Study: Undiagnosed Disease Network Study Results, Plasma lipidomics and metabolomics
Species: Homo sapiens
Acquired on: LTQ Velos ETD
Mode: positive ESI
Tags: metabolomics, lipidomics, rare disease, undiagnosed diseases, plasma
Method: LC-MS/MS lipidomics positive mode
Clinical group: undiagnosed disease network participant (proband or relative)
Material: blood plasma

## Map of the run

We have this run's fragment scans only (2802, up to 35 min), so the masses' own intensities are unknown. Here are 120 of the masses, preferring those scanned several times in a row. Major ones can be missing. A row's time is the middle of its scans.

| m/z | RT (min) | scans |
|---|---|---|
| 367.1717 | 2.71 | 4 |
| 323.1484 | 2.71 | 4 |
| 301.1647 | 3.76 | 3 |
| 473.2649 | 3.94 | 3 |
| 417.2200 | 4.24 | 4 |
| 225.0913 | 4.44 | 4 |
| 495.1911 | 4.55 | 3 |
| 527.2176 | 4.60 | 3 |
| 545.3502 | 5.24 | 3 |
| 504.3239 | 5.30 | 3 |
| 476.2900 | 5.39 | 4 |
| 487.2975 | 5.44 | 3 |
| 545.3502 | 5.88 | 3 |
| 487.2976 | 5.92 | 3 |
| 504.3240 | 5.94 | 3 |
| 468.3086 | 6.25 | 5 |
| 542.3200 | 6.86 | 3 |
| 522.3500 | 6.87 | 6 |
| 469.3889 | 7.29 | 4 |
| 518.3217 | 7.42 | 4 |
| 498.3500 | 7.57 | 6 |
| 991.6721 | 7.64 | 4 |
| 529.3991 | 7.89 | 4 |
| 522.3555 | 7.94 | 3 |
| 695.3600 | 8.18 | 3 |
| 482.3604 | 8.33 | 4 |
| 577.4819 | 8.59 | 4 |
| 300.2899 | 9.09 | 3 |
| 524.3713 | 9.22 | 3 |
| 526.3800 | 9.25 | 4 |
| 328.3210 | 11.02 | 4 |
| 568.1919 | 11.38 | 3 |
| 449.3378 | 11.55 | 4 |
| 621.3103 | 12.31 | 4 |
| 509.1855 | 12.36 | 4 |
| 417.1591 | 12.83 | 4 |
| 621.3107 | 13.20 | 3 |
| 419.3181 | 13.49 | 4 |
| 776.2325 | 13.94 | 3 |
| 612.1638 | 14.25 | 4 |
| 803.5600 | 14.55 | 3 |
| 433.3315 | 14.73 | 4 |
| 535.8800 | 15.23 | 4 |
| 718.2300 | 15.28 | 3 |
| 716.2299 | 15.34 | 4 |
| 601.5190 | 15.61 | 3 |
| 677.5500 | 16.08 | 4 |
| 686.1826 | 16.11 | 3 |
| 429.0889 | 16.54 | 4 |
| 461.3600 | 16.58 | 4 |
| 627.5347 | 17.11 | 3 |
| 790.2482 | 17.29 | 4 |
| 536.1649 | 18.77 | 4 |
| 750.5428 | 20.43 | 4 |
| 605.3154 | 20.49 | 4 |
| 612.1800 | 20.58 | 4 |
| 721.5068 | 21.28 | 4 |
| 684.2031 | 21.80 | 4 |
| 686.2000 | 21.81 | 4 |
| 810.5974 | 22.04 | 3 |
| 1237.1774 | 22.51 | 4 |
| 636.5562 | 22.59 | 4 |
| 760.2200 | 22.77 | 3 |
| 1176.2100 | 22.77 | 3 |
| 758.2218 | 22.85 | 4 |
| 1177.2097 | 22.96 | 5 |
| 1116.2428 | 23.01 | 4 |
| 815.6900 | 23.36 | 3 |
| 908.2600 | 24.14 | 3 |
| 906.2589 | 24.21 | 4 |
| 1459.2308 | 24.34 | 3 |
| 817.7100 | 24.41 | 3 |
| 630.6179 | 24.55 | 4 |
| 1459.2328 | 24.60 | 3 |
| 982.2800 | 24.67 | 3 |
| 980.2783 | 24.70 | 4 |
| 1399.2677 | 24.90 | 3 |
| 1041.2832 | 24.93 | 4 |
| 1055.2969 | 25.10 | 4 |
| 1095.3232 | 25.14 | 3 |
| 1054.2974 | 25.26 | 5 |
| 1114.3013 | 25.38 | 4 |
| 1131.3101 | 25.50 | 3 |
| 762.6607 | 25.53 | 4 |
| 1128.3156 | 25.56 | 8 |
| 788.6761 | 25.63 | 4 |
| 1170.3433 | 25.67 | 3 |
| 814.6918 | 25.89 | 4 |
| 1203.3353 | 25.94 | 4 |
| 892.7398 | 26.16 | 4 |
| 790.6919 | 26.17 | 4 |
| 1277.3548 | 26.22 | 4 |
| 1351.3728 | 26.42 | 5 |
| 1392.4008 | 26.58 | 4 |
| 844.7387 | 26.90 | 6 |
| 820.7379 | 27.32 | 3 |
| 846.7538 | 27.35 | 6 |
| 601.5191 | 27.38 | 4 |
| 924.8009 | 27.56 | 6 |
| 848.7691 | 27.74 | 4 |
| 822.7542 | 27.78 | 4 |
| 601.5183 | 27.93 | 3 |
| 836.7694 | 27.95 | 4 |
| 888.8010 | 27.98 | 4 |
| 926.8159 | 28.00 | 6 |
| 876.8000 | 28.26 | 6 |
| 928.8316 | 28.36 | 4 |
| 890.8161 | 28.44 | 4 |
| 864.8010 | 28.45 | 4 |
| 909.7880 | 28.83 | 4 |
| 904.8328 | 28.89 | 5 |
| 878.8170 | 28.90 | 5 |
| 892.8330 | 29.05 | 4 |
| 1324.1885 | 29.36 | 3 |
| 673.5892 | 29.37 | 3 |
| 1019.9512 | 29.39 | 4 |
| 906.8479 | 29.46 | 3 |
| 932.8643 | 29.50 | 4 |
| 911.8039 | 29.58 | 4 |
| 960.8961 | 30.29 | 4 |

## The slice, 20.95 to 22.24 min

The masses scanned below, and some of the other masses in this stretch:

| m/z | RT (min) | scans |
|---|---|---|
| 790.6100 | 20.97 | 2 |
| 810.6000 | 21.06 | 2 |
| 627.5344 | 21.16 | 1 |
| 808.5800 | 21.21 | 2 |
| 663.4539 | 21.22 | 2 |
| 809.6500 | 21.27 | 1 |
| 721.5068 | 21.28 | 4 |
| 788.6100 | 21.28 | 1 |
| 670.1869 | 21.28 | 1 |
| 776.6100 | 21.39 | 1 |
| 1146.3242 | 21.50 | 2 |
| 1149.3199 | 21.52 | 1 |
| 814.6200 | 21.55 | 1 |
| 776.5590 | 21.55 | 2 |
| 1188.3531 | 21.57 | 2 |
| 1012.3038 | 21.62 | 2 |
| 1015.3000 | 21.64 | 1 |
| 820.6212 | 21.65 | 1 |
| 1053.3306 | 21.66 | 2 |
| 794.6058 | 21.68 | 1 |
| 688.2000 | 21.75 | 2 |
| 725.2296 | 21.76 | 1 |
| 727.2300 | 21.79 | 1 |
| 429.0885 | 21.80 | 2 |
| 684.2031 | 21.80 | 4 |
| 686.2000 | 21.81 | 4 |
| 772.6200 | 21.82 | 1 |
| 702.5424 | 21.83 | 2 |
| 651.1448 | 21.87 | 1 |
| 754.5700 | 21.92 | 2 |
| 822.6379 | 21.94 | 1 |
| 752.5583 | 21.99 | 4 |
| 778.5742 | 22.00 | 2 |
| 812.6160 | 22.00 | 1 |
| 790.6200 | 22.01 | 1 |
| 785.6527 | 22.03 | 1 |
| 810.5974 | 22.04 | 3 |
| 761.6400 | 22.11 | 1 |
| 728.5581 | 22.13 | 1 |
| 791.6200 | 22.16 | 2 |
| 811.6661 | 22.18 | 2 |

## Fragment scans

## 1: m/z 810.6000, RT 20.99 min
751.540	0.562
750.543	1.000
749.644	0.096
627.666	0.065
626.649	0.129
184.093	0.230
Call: Probably PC 38:4, C46H84NO8P, as [M+H]+.
Peak assignments:
  m/z 750.543 C43H77NO7P+ loss of C3H8O

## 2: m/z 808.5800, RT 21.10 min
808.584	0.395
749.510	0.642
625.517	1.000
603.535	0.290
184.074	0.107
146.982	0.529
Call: Best ion formula, uncertain: C44H84NNaO8P+. Class: Glycerophospholipids.
Peak assignments:
  m/z 146.982 C2H5NaO4P+
  m/z 603.535 C39H71O4+
  m/z 749.510 C41H75NaO8P+ loss of C3H9N
  m/z 808.584 C44H84NNaO8P+ precursor

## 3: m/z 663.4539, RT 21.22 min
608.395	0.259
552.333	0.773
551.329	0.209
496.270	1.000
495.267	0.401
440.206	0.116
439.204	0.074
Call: Likely Tris(2,4-di-tert-butylphenyl)phosphate, CC(C)(C)c1ccc(OP(=O)(Oc2ccc(C(C)(C)C)cc2C(C)(C)C)Oc2ccc(C(C)(C)C)cc2C(C)(C)C)c(C(C)(C)C)c1 (C42H63O4P, [M+H]+).

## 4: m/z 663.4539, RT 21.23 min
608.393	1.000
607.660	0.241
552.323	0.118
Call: Composition C42H64O4P+; not identified further. This scan alone may not settle the call.

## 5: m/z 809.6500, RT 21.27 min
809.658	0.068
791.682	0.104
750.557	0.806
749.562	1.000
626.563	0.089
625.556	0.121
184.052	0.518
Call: Best ion formula, uncertain: C47H90N2O6P+. This scan alone may not settle the call. Much of the strong signal is not assigned to this ion.

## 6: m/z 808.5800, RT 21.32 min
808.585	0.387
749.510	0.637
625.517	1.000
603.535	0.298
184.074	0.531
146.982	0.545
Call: Best ion formula, uncertain: C44H84NNaO8P+. Class: Glycerophospholipids.
Peak assignments:
  m/z 146.982 C2H5NaO4P+
  m/z 603.535 C39H71O4+
  m/z 749.510 C41H75NaO8P+ loss of C3H9N
  m/z 808.585 C44H84NNaO8P+ precursor

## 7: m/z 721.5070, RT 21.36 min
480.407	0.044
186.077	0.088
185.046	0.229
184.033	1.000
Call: Best ion formula, uncertain: C38H73O12+. This scan alone may not settle the call. Much of the strong signal is not assigned to this ion.

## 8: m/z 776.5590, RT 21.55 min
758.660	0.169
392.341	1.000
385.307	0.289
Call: Composition C45H79NO7P+; not identified further. Class: Glycerophospholipids. This scan alone may not settle the call.

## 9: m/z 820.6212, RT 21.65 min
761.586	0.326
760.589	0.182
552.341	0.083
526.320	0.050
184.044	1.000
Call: Best ion formula, uncertain: C48H87NO7P+. This scan alone may not settle the call.

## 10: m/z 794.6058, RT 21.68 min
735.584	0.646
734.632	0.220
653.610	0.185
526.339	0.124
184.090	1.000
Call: Best ion formula, uncertain: C46H85NO7P+.

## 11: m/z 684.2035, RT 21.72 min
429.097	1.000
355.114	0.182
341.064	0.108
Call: Reads as siloxane background ion. This scan alone may not settle the call.

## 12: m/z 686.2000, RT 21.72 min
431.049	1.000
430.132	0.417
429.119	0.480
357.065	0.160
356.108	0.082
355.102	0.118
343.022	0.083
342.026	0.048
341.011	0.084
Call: Reads as siloxane background ion. This scan alone may not settle the call.

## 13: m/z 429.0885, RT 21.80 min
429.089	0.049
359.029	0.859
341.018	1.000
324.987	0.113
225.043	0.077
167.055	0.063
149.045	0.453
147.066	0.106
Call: Reads as siloxane background ion.

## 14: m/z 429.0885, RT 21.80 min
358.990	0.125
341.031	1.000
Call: Reads as siloxane background ion. This scan alone may not settle the call.

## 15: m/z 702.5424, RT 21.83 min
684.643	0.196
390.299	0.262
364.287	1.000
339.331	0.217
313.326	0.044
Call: Best ion formula, uncertain: C39H77NO7P+. This scan alone may not settle the call.

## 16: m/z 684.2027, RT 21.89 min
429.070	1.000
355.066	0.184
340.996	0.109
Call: Reads as siloxane background ion. This scan alone may not settle the call.

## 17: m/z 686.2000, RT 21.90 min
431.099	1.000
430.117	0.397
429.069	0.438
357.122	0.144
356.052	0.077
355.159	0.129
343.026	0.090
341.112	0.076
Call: Reads as siloxane background ion. This scan alone may not settle the call.

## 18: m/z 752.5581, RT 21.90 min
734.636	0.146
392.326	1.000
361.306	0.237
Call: Composition C43H79NO7P+; not identified further. This scan alone may not settle the call.

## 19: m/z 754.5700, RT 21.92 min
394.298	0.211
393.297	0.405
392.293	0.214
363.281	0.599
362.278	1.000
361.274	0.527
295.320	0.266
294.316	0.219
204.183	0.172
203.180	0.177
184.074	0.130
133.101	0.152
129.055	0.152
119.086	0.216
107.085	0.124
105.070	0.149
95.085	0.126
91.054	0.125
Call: Low-mass fragments fit 133.101 C10H13+, 129.055 C6H9O3+, 119.086 C9H11+, 107.085 C8H11+, 105.070 C8H9+, 95.085 C7H11+, 91.054 C7H7+.

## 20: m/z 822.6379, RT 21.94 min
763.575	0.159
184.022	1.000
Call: Best ion formula, uncertain: C48H89NO7P+. This scan alone may not settle the call.

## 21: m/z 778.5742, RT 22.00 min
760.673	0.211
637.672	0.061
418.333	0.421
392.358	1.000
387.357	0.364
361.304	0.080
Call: Best ion formula, uncertain: C45H81NO7P+. This scan alone may not settle the call.

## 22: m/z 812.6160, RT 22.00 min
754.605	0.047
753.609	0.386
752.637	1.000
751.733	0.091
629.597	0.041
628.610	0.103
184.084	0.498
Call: Best ion formula, uncertain: C46H87NO8P+.

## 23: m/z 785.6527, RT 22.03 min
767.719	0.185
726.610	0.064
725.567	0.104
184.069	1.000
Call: Composition C45H90N2O6P+; not identified further.

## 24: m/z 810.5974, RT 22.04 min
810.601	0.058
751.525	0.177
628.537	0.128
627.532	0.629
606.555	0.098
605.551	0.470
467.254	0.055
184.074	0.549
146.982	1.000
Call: Composition C44H86NNaO8P+; not identified further. This scan alone may not settle the call.
Peak assignments:
  m/z 146.982 C2H5NaO4P+
  m/z 467.254 C23H41NaO6P+
  m/z 605.551 C39H73O4+
  m/z 627.532 C39H72NaO4+ loss of C5H14NO4P
  m/z 751.525 C41H77NaO8P+ loss of C3H9N
  m/z 810.601 C44H86NNaO8P+ precursor

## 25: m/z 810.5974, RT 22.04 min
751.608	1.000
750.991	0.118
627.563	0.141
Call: Best ion formula, uncertain: C46H85NO8P+. This scan alone may not settle the call.

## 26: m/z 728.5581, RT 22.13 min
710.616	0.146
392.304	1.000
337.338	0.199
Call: Composition C41H79NO7P+; not identified further. This scan alone may not settle the call.

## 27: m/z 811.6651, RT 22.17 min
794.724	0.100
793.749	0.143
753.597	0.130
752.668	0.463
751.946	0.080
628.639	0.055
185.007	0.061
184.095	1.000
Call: Best ion formula, uncertain: C47H92N2O6P+. This scan alone may not settle the call.

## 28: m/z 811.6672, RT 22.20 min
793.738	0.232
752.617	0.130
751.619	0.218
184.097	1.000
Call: Probably SM 42:3;O2, C47H91N2O6P, as [M+H]+. This scan alone may not settle the call.
Peak assignments:
  m/z 184.097 C9H14NO3+
  m/z 752.617 C44H85N2O5P+•

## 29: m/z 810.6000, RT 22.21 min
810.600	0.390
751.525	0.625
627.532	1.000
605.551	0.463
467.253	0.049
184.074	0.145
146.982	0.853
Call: Best ion formula, uncertain: C44H86NNaO8P+. This scan alone may not settle the call.
Peak assignments:
  m/z 146.982 C2H5NaO4P+
  m/z 467.253 C23H41NaO6P+
  m/z 605.551 C39H73O4+
  m/z 627.532 C39H72NaO4+ loss of C5H14NO4P
  m/z 751.525 C41H77NaO8P+ loss of C3H9N
  m/z 810.600 C44H86NNaO8P+ precursor

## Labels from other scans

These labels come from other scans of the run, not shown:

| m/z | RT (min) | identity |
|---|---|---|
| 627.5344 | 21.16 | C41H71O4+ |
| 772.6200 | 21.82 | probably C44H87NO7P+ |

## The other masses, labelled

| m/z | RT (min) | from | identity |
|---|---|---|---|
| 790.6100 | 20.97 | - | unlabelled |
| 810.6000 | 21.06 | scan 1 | likely PC 38:4, C46H84NO8P [M+H]+ |
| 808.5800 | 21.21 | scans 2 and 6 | tentatively C44H84NNaO8P+ |
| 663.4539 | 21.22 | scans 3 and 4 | likely Tris(2,4-di-tert-butylphenyl)phosphate, C42H63O4P [M+H]+, usually a lab contaminant |
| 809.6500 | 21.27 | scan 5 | tentatively C47H90N2O6P+ (the spectrum may be mixed) |
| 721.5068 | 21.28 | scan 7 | tentatively C38H73O12+ (the spectrum may be mixed) |
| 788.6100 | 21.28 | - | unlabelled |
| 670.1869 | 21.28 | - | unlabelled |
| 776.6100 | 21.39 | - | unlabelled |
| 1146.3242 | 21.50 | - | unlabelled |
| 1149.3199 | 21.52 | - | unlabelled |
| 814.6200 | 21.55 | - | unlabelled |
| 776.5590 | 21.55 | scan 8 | probably C45H79NO7P+ |
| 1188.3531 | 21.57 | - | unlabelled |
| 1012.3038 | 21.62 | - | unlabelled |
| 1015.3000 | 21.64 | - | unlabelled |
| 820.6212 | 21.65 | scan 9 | tentatively C48H87NO7P+ |
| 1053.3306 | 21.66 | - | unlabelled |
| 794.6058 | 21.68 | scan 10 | tentatively C46H85NO7P+ |
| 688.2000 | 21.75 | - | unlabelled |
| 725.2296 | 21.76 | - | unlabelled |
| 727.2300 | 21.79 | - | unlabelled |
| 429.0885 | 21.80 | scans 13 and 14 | probably a siloxane background ion |
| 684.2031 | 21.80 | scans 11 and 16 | probably a siloxane background ion |
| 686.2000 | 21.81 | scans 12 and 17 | probably a siloxane background ion |
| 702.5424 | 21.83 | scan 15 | tentatively C39H77NO7P+ |
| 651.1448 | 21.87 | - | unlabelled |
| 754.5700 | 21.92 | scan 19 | unlabelled |
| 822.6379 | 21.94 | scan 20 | tentatively C48H89NO7P+ |
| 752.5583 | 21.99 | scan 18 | probably C43H79NO7P+ |
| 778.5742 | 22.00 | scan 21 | tentatively C45H81NO7P+ |
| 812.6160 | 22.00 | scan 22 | tentatively C46H87NO8P+ |
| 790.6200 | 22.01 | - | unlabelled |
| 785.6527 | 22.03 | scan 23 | probably C45H90N2O6P+ |
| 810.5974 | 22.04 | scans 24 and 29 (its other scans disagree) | probably C44H86NNaO8P+ |
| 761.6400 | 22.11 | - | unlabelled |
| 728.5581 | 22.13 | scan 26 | probably C41H79NO7P+ |
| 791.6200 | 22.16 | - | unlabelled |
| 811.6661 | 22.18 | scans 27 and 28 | likely SM 42:3;O2, C47H91N2O6P [M+H]+ |